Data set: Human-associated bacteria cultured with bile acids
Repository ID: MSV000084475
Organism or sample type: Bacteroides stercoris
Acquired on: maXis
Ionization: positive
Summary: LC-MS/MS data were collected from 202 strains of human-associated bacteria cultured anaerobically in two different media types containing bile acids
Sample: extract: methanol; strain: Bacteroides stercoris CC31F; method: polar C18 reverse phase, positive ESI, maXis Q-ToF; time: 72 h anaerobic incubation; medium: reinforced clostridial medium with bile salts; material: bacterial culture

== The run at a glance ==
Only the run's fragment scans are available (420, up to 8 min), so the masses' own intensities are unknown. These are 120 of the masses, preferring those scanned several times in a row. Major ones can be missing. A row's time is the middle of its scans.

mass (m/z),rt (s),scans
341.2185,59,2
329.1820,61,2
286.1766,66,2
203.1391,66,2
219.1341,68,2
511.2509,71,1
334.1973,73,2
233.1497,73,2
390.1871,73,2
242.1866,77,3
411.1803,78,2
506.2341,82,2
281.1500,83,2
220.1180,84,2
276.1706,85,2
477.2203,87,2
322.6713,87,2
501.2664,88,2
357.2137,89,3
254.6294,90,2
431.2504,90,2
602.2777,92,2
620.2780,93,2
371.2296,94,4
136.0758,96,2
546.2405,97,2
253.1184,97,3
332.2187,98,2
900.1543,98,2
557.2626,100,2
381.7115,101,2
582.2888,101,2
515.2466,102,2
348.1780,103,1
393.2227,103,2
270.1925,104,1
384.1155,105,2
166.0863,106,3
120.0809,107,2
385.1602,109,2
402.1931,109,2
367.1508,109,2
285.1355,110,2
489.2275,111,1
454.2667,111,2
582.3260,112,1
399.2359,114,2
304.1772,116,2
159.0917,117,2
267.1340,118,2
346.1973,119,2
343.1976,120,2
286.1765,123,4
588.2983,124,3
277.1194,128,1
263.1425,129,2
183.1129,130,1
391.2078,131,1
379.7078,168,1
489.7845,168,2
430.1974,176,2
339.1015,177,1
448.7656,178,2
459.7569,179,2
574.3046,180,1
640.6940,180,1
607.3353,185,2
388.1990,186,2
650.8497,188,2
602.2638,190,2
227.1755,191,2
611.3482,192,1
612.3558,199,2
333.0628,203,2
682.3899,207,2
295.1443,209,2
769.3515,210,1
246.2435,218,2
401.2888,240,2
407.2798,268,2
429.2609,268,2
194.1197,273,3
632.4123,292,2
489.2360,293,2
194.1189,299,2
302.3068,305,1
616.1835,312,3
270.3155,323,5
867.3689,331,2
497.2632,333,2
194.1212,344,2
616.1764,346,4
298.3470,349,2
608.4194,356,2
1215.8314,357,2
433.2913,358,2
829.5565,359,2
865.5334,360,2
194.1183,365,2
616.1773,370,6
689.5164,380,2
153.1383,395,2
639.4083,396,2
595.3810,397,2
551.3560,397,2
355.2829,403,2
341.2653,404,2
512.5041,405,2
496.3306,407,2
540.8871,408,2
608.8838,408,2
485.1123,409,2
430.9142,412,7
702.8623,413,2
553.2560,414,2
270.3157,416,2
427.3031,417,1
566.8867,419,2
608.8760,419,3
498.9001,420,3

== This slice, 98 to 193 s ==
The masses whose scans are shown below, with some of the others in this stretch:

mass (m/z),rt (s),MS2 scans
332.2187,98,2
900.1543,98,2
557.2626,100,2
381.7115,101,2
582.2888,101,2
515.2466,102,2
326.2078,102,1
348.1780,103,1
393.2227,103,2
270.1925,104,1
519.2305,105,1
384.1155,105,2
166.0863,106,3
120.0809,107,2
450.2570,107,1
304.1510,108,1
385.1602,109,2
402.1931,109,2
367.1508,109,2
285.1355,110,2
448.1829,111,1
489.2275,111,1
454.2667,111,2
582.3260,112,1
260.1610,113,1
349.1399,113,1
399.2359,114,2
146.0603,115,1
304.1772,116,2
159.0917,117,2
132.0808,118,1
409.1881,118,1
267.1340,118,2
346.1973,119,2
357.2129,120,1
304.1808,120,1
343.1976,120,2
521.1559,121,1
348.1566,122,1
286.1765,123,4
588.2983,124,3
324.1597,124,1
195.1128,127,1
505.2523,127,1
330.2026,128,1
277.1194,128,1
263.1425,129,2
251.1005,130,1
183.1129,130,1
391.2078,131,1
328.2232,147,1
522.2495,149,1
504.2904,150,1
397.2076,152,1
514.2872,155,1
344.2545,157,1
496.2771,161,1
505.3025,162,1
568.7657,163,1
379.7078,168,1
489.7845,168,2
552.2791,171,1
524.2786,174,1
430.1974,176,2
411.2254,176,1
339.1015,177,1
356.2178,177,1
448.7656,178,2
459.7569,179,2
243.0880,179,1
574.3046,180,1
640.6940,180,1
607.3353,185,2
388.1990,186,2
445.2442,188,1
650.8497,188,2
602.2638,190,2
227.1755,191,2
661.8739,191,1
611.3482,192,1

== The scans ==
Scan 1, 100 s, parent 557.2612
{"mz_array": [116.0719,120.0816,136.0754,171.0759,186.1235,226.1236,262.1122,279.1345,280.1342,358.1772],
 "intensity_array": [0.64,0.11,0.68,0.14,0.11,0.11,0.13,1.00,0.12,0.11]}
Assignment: [2M+H]+ of C14H18N2O4; probably tyrosyl-proline, NC(Cc1ccc(O)cc1)C(=O)N1CCCC1C(=O)O or a near isomer. (p = 0.76). Likely class: Carboxylic acids and derivatives. This ion alone may not settle the call.
Assigned peaks: 120.0816 C8H10N+ | 136.0754 C8H10NO+ | 171.0759 C7H11N2O3+ | 186.1235 C8H16N3O2+ | 226.1236 C15H16NO+ | 279.1345 C14H19N2O4+ | 280.1342 C18H18NO2+ | 358.1772 C19H24N3O4+ loss of C9H13NO4

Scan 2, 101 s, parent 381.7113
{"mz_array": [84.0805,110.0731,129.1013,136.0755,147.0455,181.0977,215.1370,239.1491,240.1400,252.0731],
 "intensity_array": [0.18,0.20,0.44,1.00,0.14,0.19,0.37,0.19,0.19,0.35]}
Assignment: Low-mass fragments fit 84.0805 C5H10N+. Commonly read as 84.0805 (lysine or pipecolate immonium), though other structures fit.

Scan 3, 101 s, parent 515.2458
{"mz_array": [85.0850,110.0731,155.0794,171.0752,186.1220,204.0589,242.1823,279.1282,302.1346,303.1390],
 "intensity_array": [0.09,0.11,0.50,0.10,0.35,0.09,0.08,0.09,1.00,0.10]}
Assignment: Tentative composition C21H35N6O9+. This scan alone may not settle the call. (p = 0.72).
Assigned peaks: 155.0794 C5H9N5O+• | 171.0752 C5H9N5O2+• | 279.1282 C9H19N4O6+ | 302.1346 C12H20N3O6+
Chance of each structure for C21H34N6O9 [M+H]+: 0.13 CC(C)C(NC(=O)C(N)CC(N)=O)C(=O)N1CCCC1C(=O)NCC(=O)NC(CCC(=O)O)C(=O)O (in silico) | 0.87 something else

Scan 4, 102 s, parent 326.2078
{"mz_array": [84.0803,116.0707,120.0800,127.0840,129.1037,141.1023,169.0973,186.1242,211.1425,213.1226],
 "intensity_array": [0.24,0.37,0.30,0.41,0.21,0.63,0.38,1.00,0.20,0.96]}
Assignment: Ion C16H28N3O4+, likely [M+H]+ of C16H27N3O4; structure open. This scan alone may not settle the call. (p = 0.75).
Assigned peaks: 84.0803 C5H10N+ | 116.0707 C5H10NO2+ | 120.0800 C8H10N+ | 141.1023 C7H13N2O+ loss of C9H15NO3 | 169.0973 C8H13N2O2+ loss of C8H15NO2 | 186.1242 C8H16N3O2+ loss of C8H12O2 | 213.1226 C10H17N2O3+ loss of C6H11NO
Chance of each structure for C16H27N3O4 [M+H]+: 0.29 Ile-Pro-Pro, CCC(C)C(N)C(=O)N1CCCC1C(=O)N1CCCC1C(=O)O | 0.25 Leu-Pro-Pro, CC(C)CC(N)C(=O)N1CCCC1C(=O)N1CCCC1C(=O)O | 0.46 something else

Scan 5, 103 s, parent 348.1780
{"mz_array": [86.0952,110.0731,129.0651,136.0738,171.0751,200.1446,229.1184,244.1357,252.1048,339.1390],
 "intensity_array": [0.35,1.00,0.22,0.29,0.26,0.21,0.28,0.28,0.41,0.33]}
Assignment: Tentative composition C14H26N3O7+. This scan alone may not settle the call.

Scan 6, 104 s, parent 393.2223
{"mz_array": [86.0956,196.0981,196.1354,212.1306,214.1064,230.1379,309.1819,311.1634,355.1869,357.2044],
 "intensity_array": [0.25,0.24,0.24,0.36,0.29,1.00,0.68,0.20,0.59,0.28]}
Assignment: Ion C17H33N2O8+, likely [M+H]+ of C17H32N2O8; structure open. (p = 0.90).
Assigned peaks: 86.0956 C5H12N+ | 212.1306 C14H16N2+• | 214.1064 C10H16NO4+ loss of C7H17NO4 | 230.1379 C11H20NO4+ loss of C6H13NO4 | 309.1819 C16H25N2O4+

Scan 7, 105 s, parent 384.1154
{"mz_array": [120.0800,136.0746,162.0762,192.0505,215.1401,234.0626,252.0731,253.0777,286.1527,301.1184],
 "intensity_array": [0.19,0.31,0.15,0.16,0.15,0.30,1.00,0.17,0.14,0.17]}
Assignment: Likely S-N6-succinyladenosine, O=C(O)CC(Nc1ncnc2c1ncn2C1OC(CO)C(O)C1O)C(=O)O (C14H17N5O8, [M+H]+). (p = 0.87).
Assigned peaks: 120.0800 C8H10N+ | 136.0746 C6H8N4+• | 162.0762 C6H12NO4+ | 234.0626 C9H8N5O3+ loss of C5H10O5 | 252.0731 C9H10N5O4+ loss of C5H8O4
Chance of each structure for C14H17N5O8 [M+H]+: 0.87 S-N6-succinyladenosine, O=C(O)CC(Nc1ncnc2c1ncn2C1OC(CO)C(O)C1O)C(=O)O | 0.13 something else

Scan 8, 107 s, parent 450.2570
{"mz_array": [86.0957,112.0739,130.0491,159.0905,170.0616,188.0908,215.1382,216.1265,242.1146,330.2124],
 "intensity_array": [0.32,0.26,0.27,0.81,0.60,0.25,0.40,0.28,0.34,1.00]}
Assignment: Low-mass fragments fit 130.0491 C5H8NO3+, 86.0957 C5H12N+.

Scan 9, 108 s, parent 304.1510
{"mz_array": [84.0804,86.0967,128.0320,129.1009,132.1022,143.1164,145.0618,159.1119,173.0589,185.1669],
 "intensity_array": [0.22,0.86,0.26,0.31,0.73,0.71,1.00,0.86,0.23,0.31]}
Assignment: Composition C12H22N3O6+; not identified further. This scan alone may not settle the call.

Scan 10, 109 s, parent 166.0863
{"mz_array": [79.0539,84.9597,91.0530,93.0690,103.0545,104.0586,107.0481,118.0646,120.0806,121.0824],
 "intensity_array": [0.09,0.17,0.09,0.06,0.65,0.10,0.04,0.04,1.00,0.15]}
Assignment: Likely Phenylalanine, NC(Cc1ccccc1)C(=O)O (C9H11NO2, [M+H]+). This scan alone may not settle the call. (p = 0.85).
Assigned peaks: 79.0539 C6H7+ loss of C3H5NO2 | 93.0690 C7H9+ loss of C2H3NO2 | 103.0545 C8H7+ loss of CH5NO2 | 118.0646 C8H8N+ loss of CH4O2 | 120.0806 C8H10N+ phenylalanine immonium
Chance of each structure for C9H11NO2 [M+H]+: 0.85 Phenylalanine, NC(Cc1ccccc1)C(=O)O | 0.15 something else

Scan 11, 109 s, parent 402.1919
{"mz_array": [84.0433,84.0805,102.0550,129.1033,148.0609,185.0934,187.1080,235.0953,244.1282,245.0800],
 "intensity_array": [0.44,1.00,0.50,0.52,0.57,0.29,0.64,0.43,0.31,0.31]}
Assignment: Low-mass fragments fit 102.0550 C4H8NO2+, 84.0805 C5H10N+. Commonly read as 84.0805 (lysine or pipecolate immonium), though other structures fit.

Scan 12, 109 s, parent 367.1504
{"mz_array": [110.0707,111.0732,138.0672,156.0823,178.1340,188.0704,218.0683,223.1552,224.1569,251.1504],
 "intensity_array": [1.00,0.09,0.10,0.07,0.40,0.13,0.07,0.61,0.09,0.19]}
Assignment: Composition C17H23N2O7+; not identified further. This scan alone may not settle the call.

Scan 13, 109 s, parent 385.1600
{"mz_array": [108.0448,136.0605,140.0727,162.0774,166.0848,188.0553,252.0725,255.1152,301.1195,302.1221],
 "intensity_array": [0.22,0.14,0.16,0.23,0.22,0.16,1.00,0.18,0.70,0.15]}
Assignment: Ion C17H25N2O8+, likely [M+H]+ of C17H24N2O8; structure open. (p = 0.86).
Assigned peaks: 108.0448 C6H6NO+ | 136.0605 C4H10NO4+ | 188.0553 C7H10NO5+ loss of C10H15NO3 | 252.0725 C8H14NO8+ loss of C9H11N | 301.1195 C16H17N2O4+
Chance of each structure for C17H24N2O8 [M+H]+: 0.17 O=C(CNCC(=O)C(O)C(O)C(O)CO)NC(Cc1ccccc1)C(=O)O (in silico) | 0.83 something else

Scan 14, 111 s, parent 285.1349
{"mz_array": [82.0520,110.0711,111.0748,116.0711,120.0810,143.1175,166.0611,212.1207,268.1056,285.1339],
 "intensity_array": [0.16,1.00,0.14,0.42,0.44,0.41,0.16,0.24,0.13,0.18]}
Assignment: [M+H]+ of C15H16N4O2; a weak lead is CYCLO(-HIS-PHE), O=C1NC(Cc2cnc[nH]2)C(=O)NC1Cc1ccccc1 or something close to it. (p = 0.60).
Assigned peaks: 110.0711 C5H8N3+ loss of C10H9NO2 | 116.0711 C5H10NO2+ loss of C10H7N3 | 120.0810 C8H10N+ loss of C7H7N3O2 | 166.0611 C7H8N3O2+ loss of C8H9N | 285.1339 C15H17N4O2+ (precursor)

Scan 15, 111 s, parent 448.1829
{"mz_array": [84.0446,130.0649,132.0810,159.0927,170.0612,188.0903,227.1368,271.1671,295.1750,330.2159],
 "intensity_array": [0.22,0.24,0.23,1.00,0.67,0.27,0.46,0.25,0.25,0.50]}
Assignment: Tentative composition C20H26N5O7+. This scan alone may not settle the call. (p = 0.81).
Assigned peaks: 84.0446 C4H6NO+ | 130.0649 C9H8N+ | 132.0810 C9H10N+ | 227.1368 C9H17N5O2+• | 271.1671 C16H21N3O+• | 295.1750 C14H23N4O3+ loss of C6H3NO4
Chance of each structure for C20H25N5O7 [M+H]+: 0.15 NC(=O)CCC(NC(=O)C(CC(=O)O)NC(=O)C(N)Cc1c[nH]c2ccccc12)C(=O)O | 0.04 NC(=O)CC(NC(=O)C(CCC(=O)O)NC(=O)C(N)Cc1c[nH]c2ccccc12)C(=O)O | 0.04 NC(=O)CCC(NC(=O)C(Cc1c[nH]c2ccccc12)NC(=O)C(N)CC(=O)O)C(=O)O | 0.77 something else

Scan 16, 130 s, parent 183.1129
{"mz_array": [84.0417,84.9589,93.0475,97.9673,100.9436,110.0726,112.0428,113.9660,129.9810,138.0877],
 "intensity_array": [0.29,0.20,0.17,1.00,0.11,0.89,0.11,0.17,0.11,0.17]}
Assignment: Tentative composition C9H15N2O2+. Some main peaks are unassigned, so the spectrum may be mixed.

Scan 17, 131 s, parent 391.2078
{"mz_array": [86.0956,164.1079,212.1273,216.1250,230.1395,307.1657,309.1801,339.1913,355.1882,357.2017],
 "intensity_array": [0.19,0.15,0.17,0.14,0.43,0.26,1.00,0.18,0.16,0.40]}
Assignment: Ion C17H31N2O8+, likely [M+H]+ of C17H30N2O8; structure open. This scan alone may not settle the call. (p = 0.83).
Assigned peaks: 86.0956 C5H12N+ | 164.1079 C10H14NO+ | 212.1273 C11H18NO3+ loss of C6H13NO5 | 230.1395 C11H20NO4+ loss of C6H11NO4 | 307.1657 C16H23N2O4+ | 309.1801 C16H25N2O4+ | 355.1882 C17H27N2O6+ loss of 2 H2O
Chance of each structure for C17H30N2O8 [M+H]+: 0.14 CC(C)CC(NCC(=O)C(O)C(O)C(O)CO)C(=O)N1CCCC1C(=O)O (in silico) | 0.86 something else

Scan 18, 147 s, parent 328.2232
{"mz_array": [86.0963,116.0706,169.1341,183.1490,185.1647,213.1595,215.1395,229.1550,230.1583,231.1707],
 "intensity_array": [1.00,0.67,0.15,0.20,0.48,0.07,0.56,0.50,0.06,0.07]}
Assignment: Ion C16H30N3O4+, likely [M+H]+ of C16H29N3O4; structure open. (p = 0.97).
Assigned peaks: 86.0963 C5H12N+ | 116.0706 C5H10NO2+ | 169.1341 C9H17N2O+ loss of C7H13NO3 | 183.1490 C10H19N2O+ loss of C6H11NO3 | 185.1647 C10H21N2O+ loss of C6H9NO3 | 213.1595 C11H21N2O2+ loss of C5H9NO2 | 215.1395 C10H19N2O3+ loss of C6H11NO | 229.1550 C11H21N2O3+ loss of C5H9NO | 231.1707 C11H23N2O3+ loss of C5H7NO

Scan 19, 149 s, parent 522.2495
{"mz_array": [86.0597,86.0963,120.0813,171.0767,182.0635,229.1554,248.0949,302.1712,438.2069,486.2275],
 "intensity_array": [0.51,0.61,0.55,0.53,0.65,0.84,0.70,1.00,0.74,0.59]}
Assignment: Neutral losses: 2 H2O to 486.2275. Low-mass fragments fit 120.0813 C8H10N+, 86.0963 C5H12N+, 86.0597 C4H8NO+. Commonly read as 120.0813 (phenylalanine immonium), 86.0963 (leucine or isoleucine immonium), though other structures fit.

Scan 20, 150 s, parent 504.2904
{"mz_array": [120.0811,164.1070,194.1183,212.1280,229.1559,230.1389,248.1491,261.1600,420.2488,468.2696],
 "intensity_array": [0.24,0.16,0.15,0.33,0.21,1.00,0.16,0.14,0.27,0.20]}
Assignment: Ion C23H42N3O9+, likely [M+H]+ of C23H41N3O9; structure open. This scan alone may not settle the call. (p = 0.82).
Assigned peaks: 120.0811 C8H10N+ | 164.1070 C10H14NO+ | 194.1183 C11H16NO2+ | 212.1280 C11H18NO3+ | 229.1559 C11H21N2O3+ | 230.1389 C11H20NO4+ | 248.1491 C11H22NO5+ | 261.1600 C15H21N2O2+ | 420.2488 C22H34N3O5+ | 468.2696 C23H38N3O7+ loss of 2 H2O

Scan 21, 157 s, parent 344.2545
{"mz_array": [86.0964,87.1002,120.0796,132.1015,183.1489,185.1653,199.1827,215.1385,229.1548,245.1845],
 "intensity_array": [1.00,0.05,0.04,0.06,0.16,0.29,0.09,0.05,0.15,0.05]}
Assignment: [M+H]+ of C17H33N3O4; a weak lead is Leu-Val-Ile, CCC(C)C(NC(=O)C(NC(=O)C(N)CC(C)C)C(C)C)C(=O)O or something close to it. (p = 0.51). Likely class: Polypeptides.
Assigned peaks: 86.0964 C5H12N+ | 132.1015 C6H14NO2+ | 183.1489 C10H19N2O+ loss of C7H15NO3 | 185.1653 C10H21N2O+ loss of C7H13NO3 | 215.1385 C10H19N2O3+ loss of C7H15NO | 229.1548 C11H21N2O3+ loss of C6H13NO | 245.1845 C12H25N2O3+ loss of C5H9NO

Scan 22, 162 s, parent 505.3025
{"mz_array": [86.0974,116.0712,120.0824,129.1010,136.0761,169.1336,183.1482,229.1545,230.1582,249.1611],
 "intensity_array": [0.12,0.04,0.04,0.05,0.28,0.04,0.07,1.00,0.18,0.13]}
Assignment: [M+H]+ of C26H40N4O6; a weak lead is CCC(C)C(NC(=O)C1CCCN1C(=O)C(NC(=O)C(N)Cc1ccc(O)cc1)C(C)CC)C(=O)O or something close to it. (p = 0.52).
Assigned peaks: 86.0974 C5H12N+ | 136.0761 C8H10NO+ | 183.1482 C10H19N2O+ | 229.1545 C11H21N2O3+ | 249.1611 C14H21N2O2+
Chance of each structure for C26H40N4O6 [M+H]+: 0.38 CCC(C)C(NC(=O)C1CCCN1C(=O)C(NC(=O)C(N)Cc1ccc(O)cc1)C(C)CC)C(=O)O | 0.03 CCC(C)C(NC(=O)C1CCCN1C(=O)C(CC(C)C)NC(=O)C(N)Cc1ccc(O)cc1)C(=O)O (in silico) | 0.03 CCC(C)C(NC(=O)C(N)Cc1ccc(O)cc1)C(=O)N1CCCC1C(=O)NC(CC(C)C)C(=O)O (in silico) | 0.56 something else

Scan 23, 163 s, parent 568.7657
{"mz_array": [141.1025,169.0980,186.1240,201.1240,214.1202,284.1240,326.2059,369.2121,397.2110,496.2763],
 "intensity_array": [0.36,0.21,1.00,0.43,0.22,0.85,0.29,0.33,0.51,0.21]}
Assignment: Low-mass fragments fit 141.1025 C7H13N2O+.

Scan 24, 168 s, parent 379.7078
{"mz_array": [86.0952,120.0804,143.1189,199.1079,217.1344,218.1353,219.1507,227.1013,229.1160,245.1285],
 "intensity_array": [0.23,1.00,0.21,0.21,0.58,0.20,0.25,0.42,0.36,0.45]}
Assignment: Low-mass fragments fit 120.0804 C8H10N+. Commonly read as 120.0804 (phenylalanine immonium), though other structures fit.

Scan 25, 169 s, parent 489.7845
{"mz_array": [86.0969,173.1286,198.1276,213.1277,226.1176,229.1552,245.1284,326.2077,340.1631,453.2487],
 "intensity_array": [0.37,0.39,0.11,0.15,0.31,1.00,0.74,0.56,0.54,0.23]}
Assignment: Low-mass fragments fit 86.0969 C5H12N+. Commonly read as 86.0969 (leucine or isoleucine immonium), though other structures fit.

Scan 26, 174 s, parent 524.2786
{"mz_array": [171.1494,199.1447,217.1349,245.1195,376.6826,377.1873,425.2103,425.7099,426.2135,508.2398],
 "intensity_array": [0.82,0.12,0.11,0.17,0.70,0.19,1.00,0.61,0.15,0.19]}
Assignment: Low-mass fragments fit 171.1494 C9H19N2O+.

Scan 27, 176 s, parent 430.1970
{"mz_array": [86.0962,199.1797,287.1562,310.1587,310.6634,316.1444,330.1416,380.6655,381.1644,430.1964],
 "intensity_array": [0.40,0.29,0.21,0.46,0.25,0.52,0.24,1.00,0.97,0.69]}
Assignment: Low-mass fragments fit 86.0962 C5H12N+. Commonly read as 86.0962 (leucine or isoleucine immonium), though other structures fit.

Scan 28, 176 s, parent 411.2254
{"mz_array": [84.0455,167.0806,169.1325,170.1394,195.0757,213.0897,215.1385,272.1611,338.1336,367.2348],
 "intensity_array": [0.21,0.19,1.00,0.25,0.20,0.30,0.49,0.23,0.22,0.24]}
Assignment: Tentative composition C19H31N4O6+. This scan alone may not settle the call. (p = 0.76).
Assigned peaks: 167.0806 C8H11N2O2+ | 169.1325 C9H17N2O+ | 195.0757 C9H11N2O3+ | 215.1385 C10H19N2O3+ loss of C9H12N2O3 | 272.1611 C12H22N3O4+ loss of C7H9NO2 | 338.1336 C15H20N3O6+ loss of C4H11N | 367.2348 C18H31N4O4+ loss of CO2

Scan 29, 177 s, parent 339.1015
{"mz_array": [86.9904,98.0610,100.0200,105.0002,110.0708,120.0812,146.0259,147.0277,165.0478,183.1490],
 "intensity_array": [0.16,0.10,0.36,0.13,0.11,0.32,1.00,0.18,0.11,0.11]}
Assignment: Tentative composition C15H19N2O5S+. This scan alone may not settle the call.

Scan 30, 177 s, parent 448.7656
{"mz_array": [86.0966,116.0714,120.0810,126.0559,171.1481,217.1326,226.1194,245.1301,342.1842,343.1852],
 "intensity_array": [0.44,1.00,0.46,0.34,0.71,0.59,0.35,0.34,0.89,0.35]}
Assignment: Low-mass fragments fit 120.0810 C8H10N+, 116.0714 C5H10NO2+, 86.0966 C5H12N+. Commonly read as 120.0810 (phenylalanine immonium), 86.0966 (leucine or isoleucine immonium), though other structures fit.

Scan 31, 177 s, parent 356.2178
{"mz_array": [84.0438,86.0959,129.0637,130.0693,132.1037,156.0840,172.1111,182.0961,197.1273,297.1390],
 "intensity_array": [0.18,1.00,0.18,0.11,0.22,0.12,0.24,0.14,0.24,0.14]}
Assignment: Tentative composition C17H30N3O5+. (p = 0.55).
Assigned peaks: 84.0438 C4H6NO+ | 86.0959 C5H12N+ | 172.1111 C12H14N+ | 182.0961 C13H12N+ | 197.1273 C10H17N2O2+ loss of C7H13NO3

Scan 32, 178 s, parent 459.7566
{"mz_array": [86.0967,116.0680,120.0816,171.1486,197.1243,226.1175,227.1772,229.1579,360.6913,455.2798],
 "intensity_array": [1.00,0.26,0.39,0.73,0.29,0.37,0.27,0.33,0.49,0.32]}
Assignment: Low-mass fragments fit 120.0816 C8H10N+, 86.0967 C5H12N+. Commonly read as 120.0816 (phenylalanine immonium), 86.0967 (leucine or isoleucine immonium), though other structures fit.

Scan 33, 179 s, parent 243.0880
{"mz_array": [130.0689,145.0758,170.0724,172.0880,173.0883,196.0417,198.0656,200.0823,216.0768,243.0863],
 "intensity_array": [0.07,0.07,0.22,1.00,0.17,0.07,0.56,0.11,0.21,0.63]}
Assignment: Composition C12H11N4O2+; not identified further. This scan alone may not settle the call.

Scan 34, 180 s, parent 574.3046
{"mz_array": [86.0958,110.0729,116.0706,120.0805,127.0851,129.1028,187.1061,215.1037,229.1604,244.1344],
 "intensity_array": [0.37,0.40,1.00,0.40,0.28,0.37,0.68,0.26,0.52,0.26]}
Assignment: Low-mass fragments fit 129.1028 C6H13N2O+, 120.0805 C8H10N+, 116.0706 C5H10NO2+, 86.0958 C5H12N+. Commonly read as 120.0805 (phenylalanine immonium), 86.0958 (leucine or isoleucine immonium), though other structures fit.

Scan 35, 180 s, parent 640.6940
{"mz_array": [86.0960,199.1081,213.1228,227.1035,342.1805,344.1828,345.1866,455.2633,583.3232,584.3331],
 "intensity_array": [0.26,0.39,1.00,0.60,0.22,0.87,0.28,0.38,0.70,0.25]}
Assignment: Low-mass fragments fit 86.0960 C5H12N+. Commonly read as 86.0960 (leucine or isoleucine immonium), though other structures fit.

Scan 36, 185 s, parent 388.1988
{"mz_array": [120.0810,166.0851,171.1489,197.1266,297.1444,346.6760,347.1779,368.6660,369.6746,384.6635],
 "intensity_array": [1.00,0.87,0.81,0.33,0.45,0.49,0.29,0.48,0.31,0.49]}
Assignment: Low-mass fragments fit 120.0810 C8H10N+. Commonly read as 120.0810 (phenylalanine immonium), though other structures fit.

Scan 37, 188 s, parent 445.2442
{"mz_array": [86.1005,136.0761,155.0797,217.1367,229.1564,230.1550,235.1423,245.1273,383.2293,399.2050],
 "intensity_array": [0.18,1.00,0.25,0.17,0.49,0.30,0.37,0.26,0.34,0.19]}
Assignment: Low-mass fragments fit 136.0761 C8H10NO+. Commonly read as 136.0761 (tyrosine immonium), though other structures fit. Tentative formulas, best first: C23H33N4O5+ 0.08.

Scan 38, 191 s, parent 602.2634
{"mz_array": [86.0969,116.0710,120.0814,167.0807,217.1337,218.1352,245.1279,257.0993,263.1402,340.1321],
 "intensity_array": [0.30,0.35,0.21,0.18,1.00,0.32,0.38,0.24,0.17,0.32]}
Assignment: Ion C29H40N5O7S+, likely [M+H]+ of C29H39N5O7S; structure open. This scan alone may not settle the call. (p = 0.90).
Assigned peaks: 86.0969 C5H12N+ | 116.0710 C5H10NO2+ | 120.0814 C8H10N+ | 167.0807 C8H11N2O2+ | 217.1337 C13H17N2O+ | 245.1279 C14H17N2O2+ | 257.0993 C16H17OS+ | 263.1402 C14H19N2O3+ | 340.1321 C15H22N3O4S+
Chance of each structure for C29H39N5O7S [M+H]+: 0.18 CSCCC(NC(=O)C1CCC(=O)N1)C(=O)N1CCCC1C(=O)NC(Cc1ccccc1)C(=O)N1CCCC1C(=O)O (in silico) | 0.82 something else

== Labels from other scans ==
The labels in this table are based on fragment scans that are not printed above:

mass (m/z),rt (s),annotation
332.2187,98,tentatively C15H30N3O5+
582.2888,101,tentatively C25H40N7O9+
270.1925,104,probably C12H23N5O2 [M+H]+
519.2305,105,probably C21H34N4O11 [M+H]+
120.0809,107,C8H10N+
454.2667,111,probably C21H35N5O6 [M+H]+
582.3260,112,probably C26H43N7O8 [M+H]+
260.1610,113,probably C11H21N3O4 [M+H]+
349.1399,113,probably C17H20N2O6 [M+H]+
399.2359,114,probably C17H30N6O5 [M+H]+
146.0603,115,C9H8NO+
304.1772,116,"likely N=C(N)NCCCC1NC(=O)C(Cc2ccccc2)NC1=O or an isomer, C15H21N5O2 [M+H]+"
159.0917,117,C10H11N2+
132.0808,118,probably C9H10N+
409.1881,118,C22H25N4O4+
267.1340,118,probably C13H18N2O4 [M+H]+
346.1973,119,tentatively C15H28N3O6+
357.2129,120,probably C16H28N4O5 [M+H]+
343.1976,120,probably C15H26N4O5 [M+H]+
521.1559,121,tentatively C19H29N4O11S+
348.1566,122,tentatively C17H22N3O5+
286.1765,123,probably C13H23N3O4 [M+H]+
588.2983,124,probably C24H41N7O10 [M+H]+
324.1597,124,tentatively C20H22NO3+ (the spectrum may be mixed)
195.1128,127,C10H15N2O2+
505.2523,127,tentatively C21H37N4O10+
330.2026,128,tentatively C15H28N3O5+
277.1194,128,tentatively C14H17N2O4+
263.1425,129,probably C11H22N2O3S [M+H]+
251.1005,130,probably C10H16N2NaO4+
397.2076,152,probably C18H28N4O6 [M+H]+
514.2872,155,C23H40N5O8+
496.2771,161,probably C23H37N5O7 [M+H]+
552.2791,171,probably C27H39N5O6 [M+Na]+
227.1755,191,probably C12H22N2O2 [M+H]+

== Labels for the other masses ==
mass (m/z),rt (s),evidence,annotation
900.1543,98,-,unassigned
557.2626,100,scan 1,"likely tyrosyl-proline or an isomer, C14H18N2O4 [2M+H]+"
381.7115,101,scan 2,unassigned
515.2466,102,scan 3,tentatively C21H35N6O9+
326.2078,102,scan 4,probably C16H27N3O4 [M+H]+
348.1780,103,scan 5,tentatively C14H26N3O7+
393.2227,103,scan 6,probably C17H32N2O8 [M+H]+
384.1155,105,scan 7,"likely S-N6-succinyladenosine, C14H17N5O8 [M+H]+"
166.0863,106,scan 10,"likely Phenylalanine, C9H11NO2 [M+H]+"
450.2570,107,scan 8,unassigned
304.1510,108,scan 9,probably C12H22N3O6+
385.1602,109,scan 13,probably C17H24N2O8 [M+H]+
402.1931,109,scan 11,unassigned
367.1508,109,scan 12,probably C17H23N2O7+
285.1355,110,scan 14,"tentatively CYCLO(-HIS-PHE) or an isomer, C15H16N4O2 [M+H]+"
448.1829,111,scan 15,tentatively C20H26N5O7+
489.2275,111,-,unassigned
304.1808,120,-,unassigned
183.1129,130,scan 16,tentatively C9H15N2O2+ (the spectrum may be mixed)
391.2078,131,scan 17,probably C17H30N2O8 [M+H]+
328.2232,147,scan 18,probably C16H29N3O4 [M+H]+
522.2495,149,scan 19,unassigned
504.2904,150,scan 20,probably C23H41N3O9 [M+H]+
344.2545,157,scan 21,"tentatively Leu-Val-Ile or an isomer, C17H33N3O4 [M+H]+"
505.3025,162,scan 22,"tentatively CCC(C)C(NC(=O)C1CCCN1C(=O)C(NC(=O)C(N)Cc1ccc(O)cc1)C(C)CC)C(=O)O or an isomer, C26H40N4O6 [M+H]+"
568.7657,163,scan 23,unassigned
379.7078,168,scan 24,unassigned
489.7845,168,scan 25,unassigned
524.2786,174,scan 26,unassigned
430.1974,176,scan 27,unassigned
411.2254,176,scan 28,tentatively C19H31N4O6+
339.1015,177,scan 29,tentatively C15H19N2O5S+
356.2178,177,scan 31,tentatively C17H30N3O5+
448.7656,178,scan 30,unassigned
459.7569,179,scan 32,unassigned
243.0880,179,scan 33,probably C12H11N4O2+
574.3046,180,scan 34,unassigned
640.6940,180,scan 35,unassigned
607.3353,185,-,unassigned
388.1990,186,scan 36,unassigned
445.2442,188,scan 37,unassigned
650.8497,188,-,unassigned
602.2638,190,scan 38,probably C29H39N5O7S [M+H]+
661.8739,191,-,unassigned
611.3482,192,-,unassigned